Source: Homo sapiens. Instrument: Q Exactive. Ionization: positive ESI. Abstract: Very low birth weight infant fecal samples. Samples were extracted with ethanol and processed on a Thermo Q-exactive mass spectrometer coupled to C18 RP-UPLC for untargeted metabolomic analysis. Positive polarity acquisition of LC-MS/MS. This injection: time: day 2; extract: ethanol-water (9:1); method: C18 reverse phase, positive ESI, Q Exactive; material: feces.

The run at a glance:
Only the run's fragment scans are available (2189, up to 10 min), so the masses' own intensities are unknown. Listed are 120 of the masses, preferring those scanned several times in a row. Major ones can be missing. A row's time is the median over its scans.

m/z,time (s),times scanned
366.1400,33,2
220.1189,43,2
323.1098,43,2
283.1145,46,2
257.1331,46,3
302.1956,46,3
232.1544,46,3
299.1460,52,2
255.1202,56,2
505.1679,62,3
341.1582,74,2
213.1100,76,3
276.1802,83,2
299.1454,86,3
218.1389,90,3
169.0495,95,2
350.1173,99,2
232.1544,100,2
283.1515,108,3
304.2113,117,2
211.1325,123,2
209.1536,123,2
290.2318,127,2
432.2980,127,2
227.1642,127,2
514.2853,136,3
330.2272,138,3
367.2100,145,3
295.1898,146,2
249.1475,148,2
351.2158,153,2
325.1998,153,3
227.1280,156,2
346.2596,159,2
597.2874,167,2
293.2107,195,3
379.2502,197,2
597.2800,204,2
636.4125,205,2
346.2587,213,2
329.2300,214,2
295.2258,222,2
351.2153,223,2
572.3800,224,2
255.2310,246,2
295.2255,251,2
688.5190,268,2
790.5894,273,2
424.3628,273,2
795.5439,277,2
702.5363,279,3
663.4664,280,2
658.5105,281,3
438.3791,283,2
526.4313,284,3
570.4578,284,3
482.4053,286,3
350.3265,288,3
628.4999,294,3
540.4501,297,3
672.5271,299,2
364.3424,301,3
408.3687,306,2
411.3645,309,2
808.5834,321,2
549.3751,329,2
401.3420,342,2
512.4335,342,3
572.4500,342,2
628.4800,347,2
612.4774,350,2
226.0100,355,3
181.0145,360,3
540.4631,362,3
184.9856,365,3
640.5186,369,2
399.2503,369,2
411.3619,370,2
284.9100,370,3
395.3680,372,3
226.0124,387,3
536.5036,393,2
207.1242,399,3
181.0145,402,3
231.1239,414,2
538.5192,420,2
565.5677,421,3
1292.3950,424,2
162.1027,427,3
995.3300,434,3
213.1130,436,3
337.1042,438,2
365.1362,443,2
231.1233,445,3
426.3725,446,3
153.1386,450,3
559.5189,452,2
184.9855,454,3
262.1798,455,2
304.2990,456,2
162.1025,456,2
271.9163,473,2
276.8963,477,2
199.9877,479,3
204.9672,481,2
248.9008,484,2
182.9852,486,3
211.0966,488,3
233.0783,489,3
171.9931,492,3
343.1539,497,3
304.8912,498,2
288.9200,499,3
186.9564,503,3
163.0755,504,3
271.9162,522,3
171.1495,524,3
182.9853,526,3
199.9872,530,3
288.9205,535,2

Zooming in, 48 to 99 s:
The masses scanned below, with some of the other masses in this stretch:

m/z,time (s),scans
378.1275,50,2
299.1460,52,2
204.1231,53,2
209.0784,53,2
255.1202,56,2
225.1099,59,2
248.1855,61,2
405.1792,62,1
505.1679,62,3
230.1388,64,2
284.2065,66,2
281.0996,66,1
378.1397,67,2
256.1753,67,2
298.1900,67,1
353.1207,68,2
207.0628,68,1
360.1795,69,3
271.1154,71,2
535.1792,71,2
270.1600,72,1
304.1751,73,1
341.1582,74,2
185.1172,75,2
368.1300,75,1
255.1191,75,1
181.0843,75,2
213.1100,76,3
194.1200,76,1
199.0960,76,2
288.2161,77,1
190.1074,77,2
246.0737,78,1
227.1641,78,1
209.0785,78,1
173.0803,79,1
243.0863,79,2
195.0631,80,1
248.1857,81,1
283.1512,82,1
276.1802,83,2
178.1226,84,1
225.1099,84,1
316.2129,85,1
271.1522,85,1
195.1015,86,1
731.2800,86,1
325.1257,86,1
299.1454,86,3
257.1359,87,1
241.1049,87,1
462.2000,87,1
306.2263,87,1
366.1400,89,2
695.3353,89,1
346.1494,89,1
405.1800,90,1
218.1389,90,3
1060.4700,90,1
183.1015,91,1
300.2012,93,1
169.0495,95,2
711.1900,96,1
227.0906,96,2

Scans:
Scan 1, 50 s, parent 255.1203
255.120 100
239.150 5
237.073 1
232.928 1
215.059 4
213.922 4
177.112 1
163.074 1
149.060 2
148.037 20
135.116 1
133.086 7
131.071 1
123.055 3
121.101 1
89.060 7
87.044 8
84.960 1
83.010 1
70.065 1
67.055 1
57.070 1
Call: Ion C11H20NaO5+, likely [M+Na]+ of C11H20O5; structure open. This scan alone may not settle the call. (p = 0.75).
Annotated peaks: 57.070 C4H9+; 67.055 C5H7+; 83.010 C2H4NaO2+; 87.044 C4H7O2+; 89.060 C4H9O2+; 131.071 C6H11O3+; 133.086 C6H13O3+; 135.116 C10H15+; 149.060 C9H9O2+; 163.074 C10H11O2+; 177.112 C8H17O4+; 255.120 precursor

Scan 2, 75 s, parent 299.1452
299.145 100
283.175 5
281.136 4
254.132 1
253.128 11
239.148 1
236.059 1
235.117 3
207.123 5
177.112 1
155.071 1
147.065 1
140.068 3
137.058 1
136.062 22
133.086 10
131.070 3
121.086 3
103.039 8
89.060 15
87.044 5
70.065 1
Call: Tentative composition C13H24NaO6+. This scan alone may not settle the call. (p = 0.66).
Annotated peaks: 87.044 C4H7O2+; 89.060 C4H9O2+; 103.039 C4H7O3+; 131.070 C6H11O3+; 133.086 C6H13O3+; 137.058 C6H10NaO2+; 147.065 C6H11O4+; 155.071 C8H11O3+; 177.112 C8H17O4+; 207.123 C9H19O5+; 235.117 C10H19O6+; 239.148 C10H23O6+; 281.136 C13H22NaO5+; 299.145 precursor

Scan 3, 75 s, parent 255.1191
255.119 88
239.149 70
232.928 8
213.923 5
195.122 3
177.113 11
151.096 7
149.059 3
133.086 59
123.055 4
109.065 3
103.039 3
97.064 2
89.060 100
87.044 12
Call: Ion C11H20NaO5+, likely [M+Na]+ of C11H20O5; structure open. This scan alone may not settle the call. (p = 0.71).
Annotated peaks: 87.044 C4H7O2+; 89.060 C4H9O2+; 133.086 C6H13O3+; 151.096 C6H15O4+; 177.113 C8H17O4+; 255.119 precursor

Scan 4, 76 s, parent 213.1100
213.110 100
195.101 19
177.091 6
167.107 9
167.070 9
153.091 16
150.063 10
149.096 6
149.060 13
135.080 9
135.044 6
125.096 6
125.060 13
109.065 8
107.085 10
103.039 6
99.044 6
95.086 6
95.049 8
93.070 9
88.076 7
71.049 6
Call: Small ions: 107.085 C8H11+, 103.039 C4H7O3+, 88.076 C4H10NO+.

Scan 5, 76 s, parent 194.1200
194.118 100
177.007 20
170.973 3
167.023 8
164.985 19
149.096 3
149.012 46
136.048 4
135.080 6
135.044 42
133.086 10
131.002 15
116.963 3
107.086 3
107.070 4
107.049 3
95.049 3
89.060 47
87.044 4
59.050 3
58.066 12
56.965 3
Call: Ion C11H16NO2+, likely [M+H]+ of C11H15NO2; structure open.

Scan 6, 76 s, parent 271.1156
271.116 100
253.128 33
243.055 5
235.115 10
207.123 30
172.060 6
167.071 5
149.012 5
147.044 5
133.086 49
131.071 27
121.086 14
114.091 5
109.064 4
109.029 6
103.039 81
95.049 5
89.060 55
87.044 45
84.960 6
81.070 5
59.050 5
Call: Reads as magnesium adduct ion (MgC13H20O3Na+). (p = 0.53)

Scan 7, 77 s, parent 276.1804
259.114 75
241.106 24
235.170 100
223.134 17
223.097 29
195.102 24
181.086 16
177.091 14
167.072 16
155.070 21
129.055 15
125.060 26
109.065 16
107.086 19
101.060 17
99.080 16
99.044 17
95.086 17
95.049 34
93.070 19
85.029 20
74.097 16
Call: Tentative composition C13H26NO5+. This ion alone may not settle the call. (p = 0.67).
Annotated peaks: 74.097 C4H12N+; 85.029 C4H5O2+; 93.070 C7H9+; 95.049 C6H7O+; 95.086 C7H11+; 99.044 C5H7O2+; 99.080 C6H11O+; 101.060 C5H9O2+; 107.086 C8H11+; 109.065 C7H9O+; 125.060 C7H9O2+; 129.055 C6H9O3+; 177.091 C11H13O2+; 181.086 C10H13O3+; 195.102 C11H15O3+; 223.134 C13H19O3+

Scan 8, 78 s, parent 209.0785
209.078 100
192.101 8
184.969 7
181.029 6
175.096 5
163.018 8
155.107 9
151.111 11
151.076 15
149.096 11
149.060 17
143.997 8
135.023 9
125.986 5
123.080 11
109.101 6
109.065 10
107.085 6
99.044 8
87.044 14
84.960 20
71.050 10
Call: Composition C9H14NaO4+; not identified further. This ion alone may not settle the call.

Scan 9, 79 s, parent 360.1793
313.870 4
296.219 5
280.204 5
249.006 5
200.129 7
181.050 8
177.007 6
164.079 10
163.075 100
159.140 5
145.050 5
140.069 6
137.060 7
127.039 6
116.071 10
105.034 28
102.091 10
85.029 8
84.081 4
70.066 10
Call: Tentatively Di(propylene glycol) dibenzoate, CC(COCC(C)OC(=O)c1ccccc1)OC(=O)c1ccccc1 (C20H22O5, [M+NH4]+). (p = 0.58). Likely class: Benzene and substituted derivatives.
Annotated peaks: 85.029 C4H5O2+; 105.034 C7H5O+; 127.039 C6H7O3+; 137.060 C8H9O2+; 145.050 C6H9O4+; 163.075 C10H11O2+; 181.050 C9H9O4+; 200.129 C10H18NO3+
Ranked candidates for C20H22O5 [M+NH4]+: Di(propylene glycol) dibenzoate, CC(COCC(C)OC(=O)c1ccccc1)OC(=O)c1ccccc1 (0.58); 2-(2-benzoyloxypropoxy)propyl benzoate, CC(COC(=O)c1ccccc1)OCC(C)OC(=O)c1ccccc1 (0.14); 2-(1-benzoyloxypropan-2-yloxy)propyl benzoate, CC(COC(=O)c1ccccc1)OC(C)COC(=O)c1ccccc1 (0.06); 3-(3-benzoyloxypropoxy)propyl benzoate, O=C(OCCCOCCCOC(=O)c1ccccc1)c1ccccc1 (0.04); none of these (0.18)

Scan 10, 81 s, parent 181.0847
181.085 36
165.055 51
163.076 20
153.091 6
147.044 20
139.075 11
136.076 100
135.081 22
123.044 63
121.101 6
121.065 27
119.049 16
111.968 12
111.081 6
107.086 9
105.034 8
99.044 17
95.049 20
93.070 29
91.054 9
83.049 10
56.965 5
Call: Tentative composition C8H14NaO3+. This scan alone may not settle the call.

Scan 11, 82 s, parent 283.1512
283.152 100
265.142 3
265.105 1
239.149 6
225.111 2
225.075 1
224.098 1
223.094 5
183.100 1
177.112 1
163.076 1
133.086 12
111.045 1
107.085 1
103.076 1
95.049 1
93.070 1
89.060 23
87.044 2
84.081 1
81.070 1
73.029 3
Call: Tentative composition C13H24NaO5+. This scan alone may not settle the call. (p = 0.85).
Annotated peaks: 73.029 C3H5O2+; 87.044 C4H7O2+; 89.060 C4H9O2+; 133.086 C6H13O3+; 183.100 C8H16NaO3+; 223.094 C10H16NaO4+; 265.142 C13H22NaO4+; 283.152 precursor

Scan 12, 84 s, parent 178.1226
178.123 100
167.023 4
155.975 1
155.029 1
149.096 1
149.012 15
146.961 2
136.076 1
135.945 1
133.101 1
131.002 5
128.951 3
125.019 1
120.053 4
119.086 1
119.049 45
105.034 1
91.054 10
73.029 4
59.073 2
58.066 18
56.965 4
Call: Ion C11H16NO+, likely [M]+ of C11H16NO; structure open. (p = 0.81).
Annotated peaks: 58.066 C3H8N+; 91.054 C7H7+; 119.049 C8H7O+; 178.123 precursor
Ranked candidates for C11H16NO [M]+: trimethyl(phenacyl)azanium, C[N+](C)(C)CC(=O)c1ccccc1 (0.51); none of these (0.49)

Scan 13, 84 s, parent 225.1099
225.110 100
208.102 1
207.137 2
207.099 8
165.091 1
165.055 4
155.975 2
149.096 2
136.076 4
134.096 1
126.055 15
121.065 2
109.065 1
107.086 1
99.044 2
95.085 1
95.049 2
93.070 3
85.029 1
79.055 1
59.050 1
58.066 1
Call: Tentative composition C10H18NaO4+. This scan alone may not settle the call.

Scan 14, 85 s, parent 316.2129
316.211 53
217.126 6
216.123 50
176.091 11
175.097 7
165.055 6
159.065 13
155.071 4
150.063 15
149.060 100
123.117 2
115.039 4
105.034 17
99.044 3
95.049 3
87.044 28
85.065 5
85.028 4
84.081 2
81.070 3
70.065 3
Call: Ion C16H30NO5+, likely [M+H]+ of C16H29NO5; structure open. This scan alone may not settle the call. (p = 0.87).
Annotated peaks: 85.028 C4H5O2+; 85.065 C5H9O+; 87.044 C4H7O2+; 105.034 C7H5O+; 149.060 C9H9O2+; 155.071 C8H11O3+; 159.065 C7H11O4+; 165.055 C9H9O3+; 175.097 C8H15O4+; 176.091 C7H14NO4+; 216.123 C10H18NO4+; 316.211 precursor
Ranked candidates for C16H29NO5 [M+H]+: COC(=O)CCC(=O)OCCN1C(C)(C)CC(O)CC1(C)C (0.40); C=C(CC(=O)OC)OOCCN1C(C)(C)CC(O)CC1(C)C (0.05); COC(=O)CCC(=O)OCCN1C(C)(C)CCC(O)C1(C)C (0.03); none of these (0.52)

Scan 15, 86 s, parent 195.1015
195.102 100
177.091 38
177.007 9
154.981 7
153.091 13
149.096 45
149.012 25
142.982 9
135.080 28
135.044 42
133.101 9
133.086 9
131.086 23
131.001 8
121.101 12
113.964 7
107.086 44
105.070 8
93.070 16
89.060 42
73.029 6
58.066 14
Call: Ion C11H15O3+, likely [M+H]+ of C11H14O3; structure open. (p = 0.83).
Annotated peaks: 73.029 C3H5O2+; 93.070 C7H9+; 105.070 C8H9+; 107.086 C8H11+; 131.086 C10H11+; 133.101 C10H13+; 135.044 C8H7O2+; 135.080 C9H11O+; 149.096 C10H13O+; 153.091 C9H13O2+; 177.091 C11H13O2+; 195.102 precursor

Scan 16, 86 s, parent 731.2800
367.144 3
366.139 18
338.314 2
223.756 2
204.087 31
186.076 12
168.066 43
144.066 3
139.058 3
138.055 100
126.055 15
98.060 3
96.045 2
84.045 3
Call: Ranked ion formulas (unconfirmed): C39H43N2O12+ 0.36.

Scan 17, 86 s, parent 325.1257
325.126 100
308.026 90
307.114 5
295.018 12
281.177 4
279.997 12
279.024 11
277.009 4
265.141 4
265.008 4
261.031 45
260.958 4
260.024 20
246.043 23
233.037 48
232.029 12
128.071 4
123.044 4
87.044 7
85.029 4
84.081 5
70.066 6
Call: Tentative composition C14H22NaO7+. This scan alone may not settle the call. Much of the strong signal is not assigned to this ion.

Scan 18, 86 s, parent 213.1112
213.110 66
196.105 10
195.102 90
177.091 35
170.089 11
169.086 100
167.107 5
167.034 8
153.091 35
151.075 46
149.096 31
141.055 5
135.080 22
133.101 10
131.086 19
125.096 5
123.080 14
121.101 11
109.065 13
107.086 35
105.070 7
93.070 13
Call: Mass differences fit H2O to 195.102, 2 H2O to 177.091, C2H4O2 to 153.091, CH2O2 + H2O to 149.096. Ranked ion formulas (unconfirmed): C11H17O4+ 0.89. If C11H17O4+: assigned product ions: 195.102 C11H15O3+, 177.091 C11H13O2+, 169.086 C9H13O3+, 167.107 C10H15O2+, 153.091 C9H13O2+, 151.075 C9H11O2+, 149.096 C10H13O+, 141.055 C7H9O3+, 135.080 C9H11O+, 133.101 C10H13+, 131.086 C10H11+, 125.096 C8H13O+, 123.080 C8H11O+, 109.065 C7H9O+, 107.086 C8H11+, 105.070 C8H9+, 93.070 C7H9+. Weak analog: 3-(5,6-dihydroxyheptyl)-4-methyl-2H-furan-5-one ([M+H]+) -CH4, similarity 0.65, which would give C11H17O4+.

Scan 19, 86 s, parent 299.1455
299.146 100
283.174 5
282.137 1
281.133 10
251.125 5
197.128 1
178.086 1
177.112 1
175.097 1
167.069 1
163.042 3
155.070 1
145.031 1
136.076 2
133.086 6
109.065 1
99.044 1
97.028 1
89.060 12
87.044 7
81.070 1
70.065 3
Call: Ranked ion formulas (unconfirmed): C10H23N2O8+ 0.80. The first would be C10H22N2O8 as [M+H]+. If C10H23N2O8+: assigned product ions: 281.133 C10H21N2O7+, 251.125 C9H19N2O6+, 177.112 C8H17O4+, 175.097 C8H15O4+, 155.070 C8H11O3+, 136.076 C8H10NO+, 133.086 C6H13O3+, 109.065 C7H9O+, 99.044 C5H7O2+, 97.028 C5H5O2+, 89.060 C4H9O2+, 87.044 C4H7O2+, 81.070 C6H9+, 70.065 C4H8N+.

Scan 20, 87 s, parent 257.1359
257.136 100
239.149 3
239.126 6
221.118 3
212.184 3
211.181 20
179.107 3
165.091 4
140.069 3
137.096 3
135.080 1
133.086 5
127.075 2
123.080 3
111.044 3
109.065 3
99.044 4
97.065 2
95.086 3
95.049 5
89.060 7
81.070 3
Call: Tentative composition C11H22NaO5+. This scan alone may not settle the call. (p = 0.73).
Annotated peaks: 81.070 C6H9+; 89.060 C4H9O2+; 95.049 C6H7O+; 95.086 C7H11+; 97.065 C6H9O+; 99.044 C5H7O2+; 109.065 C7H9O+; 111.044 C6H7O2+; 123.080 C8H11O+; 127.075 C7H11O2+; 133.086 C6H13O3+; 135.080 C9H11O+; 137.096 C9H13O+; 165.091 C10H13O2+; 179.107 C11H15O2+; 239.126 C11H20NaO4+; 257.136 precursor

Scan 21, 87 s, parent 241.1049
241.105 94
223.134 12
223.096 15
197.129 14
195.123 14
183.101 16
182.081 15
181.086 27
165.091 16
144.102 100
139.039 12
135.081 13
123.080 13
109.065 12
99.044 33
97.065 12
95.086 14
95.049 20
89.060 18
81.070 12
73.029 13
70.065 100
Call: Small ions: 95.086 C7H11+, 89.060 C4H9O2+, 81.070 C6H9+, 73.029 C3H5O2+, 70.065 C4H8N+. Possible markers: 89.060 (polyethylene glycol unit), 70.065 (proline immonium).

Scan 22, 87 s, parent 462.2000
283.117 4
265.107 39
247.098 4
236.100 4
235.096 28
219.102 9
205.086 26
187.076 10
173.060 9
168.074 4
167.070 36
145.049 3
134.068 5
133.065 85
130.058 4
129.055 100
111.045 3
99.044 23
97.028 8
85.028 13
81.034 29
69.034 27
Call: Ion C20H32NO11+, likely [M+NH4]+ of C20H28O11; structure open. (p = 0.81).
Annotated peaks: 69.034 C4H5O+; 81.034 C5H5O+; 85.028 C4H5O2+; 97.028 C5H5O2+; 99.044 C5H7O2+; 129.055 C6H9O3+; 133.065 C9H9O+; 167.070 C9H11O3+; 173.060 C11H9O2+; 187.076 C12H11O2+; 205.086 C12H13O3+; 219.102 C13H15O3+; 235.096 C13H15O4+; 247.098 C14H15O4+; 265.107 C14H17O5+

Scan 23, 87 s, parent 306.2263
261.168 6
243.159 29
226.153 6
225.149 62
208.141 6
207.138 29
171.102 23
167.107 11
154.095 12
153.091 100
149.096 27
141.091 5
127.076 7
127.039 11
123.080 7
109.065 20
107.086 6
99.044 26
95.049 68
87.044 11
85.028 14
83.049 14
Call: Tentative composition C15H32NO5+. (p = 0.69).
Annotated peaks: 83.049 C5H7O+; 85.028 C4H5O2+; 87.044 C4H7O2+; 95.049 C6H7O+; 99.044 C5H7O2+; 107.086 C8H11+; 109.065 C7H9O+; 123.080 C8H11O+; 127.039 C6H7O3+; 127.076 C7H11O2+; 141.091 C8H13O2+; 149.096 C10H13O+; 153.091 C9H13O2+; 167.107 C10H15O2+; 207.138 C13H19O2+; 225.149 C13H21O3+; 243.159 C13H23O4+

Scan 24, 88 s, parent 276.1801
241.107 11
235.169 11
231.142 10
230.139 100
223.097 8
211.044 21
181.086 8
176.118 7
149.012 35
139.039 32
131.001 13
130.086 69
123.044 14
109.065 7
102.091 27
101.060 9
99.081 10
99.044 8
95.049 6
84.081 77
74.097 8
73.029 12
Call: Composition C13H26NO5+; not identified further. This scan alone may not settle the call. (p = 0.95).
Annotated peaks: 73.029 C3H5O2+; 74.097 C4H12N+; 84.081 C5H10N+; 95.049 C6H7O+; 99.044 C5H7O2+; 99.081 C6H11O+; 101.060 C5H9O2+; 102.091 C5H12NO+; 109.065 C7H9O+; 123.044 C7H7O2+; 130.086 C6H12NO2+; 139.039 C7H7O3+; 181.086 C10H13O3+; 230.139 C11H20NO4+

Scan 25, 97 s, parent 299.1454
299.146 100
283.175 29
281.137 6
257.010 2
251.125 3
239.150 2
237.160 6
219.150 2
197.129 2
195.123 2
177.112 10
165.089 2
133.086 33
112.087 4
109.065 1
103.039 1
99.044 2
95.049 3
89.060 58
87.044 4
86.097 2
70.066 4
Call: Ion C13H24NaO6+, likely [M+Na]+ of C13H24O6; structure open. This scan alone may not settle the call. (p = 0.82).
Annotated peaks: 87.044 C4H7O2+; 89.060 C4H9O2+; 95.049 C6H7O+; 133.086 C6H13O3+; 177.112 C8H17O4+; 251.125 C12H20NaO4+; 281.137 C13H22NaO5+; 299.146 precursor

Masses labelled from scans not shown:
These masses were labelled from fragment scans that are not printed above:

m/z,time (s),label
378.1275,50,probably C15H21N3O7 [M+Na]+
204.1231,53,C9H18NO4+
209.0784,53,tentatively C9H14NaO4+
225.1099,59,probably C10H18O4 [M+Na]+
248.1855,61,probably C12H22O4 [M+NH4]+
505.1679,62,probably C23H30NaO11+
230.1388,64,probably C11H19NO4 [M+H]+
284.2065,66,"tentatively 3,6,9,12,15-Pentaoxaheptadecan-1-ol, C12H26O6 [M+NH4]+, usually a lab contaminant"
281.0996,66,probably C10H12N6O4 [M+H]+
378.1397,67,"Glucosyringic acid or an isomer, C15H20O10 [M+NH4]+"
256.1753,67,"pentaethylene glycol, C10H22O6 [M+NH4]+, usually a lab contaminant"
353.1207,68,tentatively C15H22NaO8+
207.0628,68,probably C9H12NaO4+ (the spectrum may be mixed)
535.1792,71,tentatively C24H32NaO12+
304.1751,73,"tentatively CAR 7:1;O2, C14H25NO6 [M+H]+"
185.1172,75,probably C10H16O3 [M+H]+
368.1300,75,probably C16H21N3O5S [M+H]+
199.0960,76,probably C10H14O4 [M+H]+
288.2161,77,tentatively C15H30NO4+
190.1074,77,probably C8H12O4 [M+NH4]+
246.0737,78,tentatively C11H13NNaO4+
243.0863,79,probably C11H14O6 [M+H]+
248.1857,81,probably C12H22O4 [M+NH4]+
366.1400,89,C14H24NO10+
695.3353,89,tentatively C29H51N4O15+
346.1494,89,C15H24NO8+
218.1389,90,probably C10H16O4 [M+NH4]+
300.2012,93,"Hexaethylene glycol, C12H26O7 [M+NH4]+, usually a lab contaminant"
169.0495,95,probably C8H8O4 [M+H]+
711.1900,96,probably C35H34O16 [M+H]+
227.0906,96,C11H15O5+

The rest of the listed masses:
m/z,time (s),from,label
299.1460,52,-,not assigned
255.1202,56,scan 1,probably C11H20O5 [M+Na]+
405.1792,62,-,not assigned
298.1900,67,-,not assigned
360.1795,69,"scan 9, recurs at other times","tentatively Di(propylene glycol) dibenzoate, C20H22O5 [M+NH4]+, usually a lab contaminant (perhaps background, or a peak's tail)"
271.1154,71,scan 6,probably a magnesium adduct ion
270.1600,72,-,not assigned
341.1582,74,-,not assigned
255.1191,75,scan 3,probably C11H20O5 [M+Na]+
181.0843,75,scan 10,tentatively C8H14NaO3+
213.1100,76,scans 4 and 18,not assigned
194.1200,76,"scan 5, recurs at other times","probably C11H15NO2 [M+H]+ (perhaps background, or a peak's tail)"
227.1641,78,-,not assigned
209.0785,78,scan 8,probably C9H14NaO4+
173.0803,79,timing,probably [M+H]+ of the molecule that gives 190.1074 (C8H12O4)
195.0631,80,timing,probably [M+Na]+ of the molecule that gives 190.1074 (C8H12O4)
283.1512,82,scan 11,tentatively C13H24NaO5+
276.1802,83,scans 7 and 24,tentatively C13H26NO5+
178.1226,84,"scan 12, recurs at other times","probably C11H16NO [M]+ (perhaps background, or a peak's tail)"
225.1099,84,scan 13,tentatively C10H18NaO4+
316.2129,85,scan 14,probably C16H29NO5 [M+H]+
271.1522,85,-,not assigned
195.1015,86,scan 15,probably C11H14O3 [M+H]+
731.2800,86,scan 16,not assigned
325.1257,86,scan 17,tentatively C14H22NaO7+ (the spectrum may be mixed)
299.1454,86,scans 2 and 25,probably C13H24O6 [M+Na]+
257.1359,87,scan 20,tentatively C11H22NaO5+
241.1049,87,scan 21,not assigned
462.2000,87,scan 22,probably C20H28O11 [M+NH4]+
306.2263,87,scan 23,tentatively C15H32NO5+
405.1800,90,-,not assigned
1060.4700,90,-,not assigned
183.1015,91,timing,probably [M+H-H2O]+ of the molecule that gives 218.1389 (C10H16O4)

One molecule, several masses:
- At 77 s, 3 masses probably come from one molecule, C8H12O4: 190.1074 [M+NH4]+, 173.0803 [M+H]+ and 195.0631 [M+Na]+.
- At 90 s, 2 masses probably come from one molecule, C10H16O4: 218.1389 [M+NH4]+ and 183.1015 [M+H-H2O]+.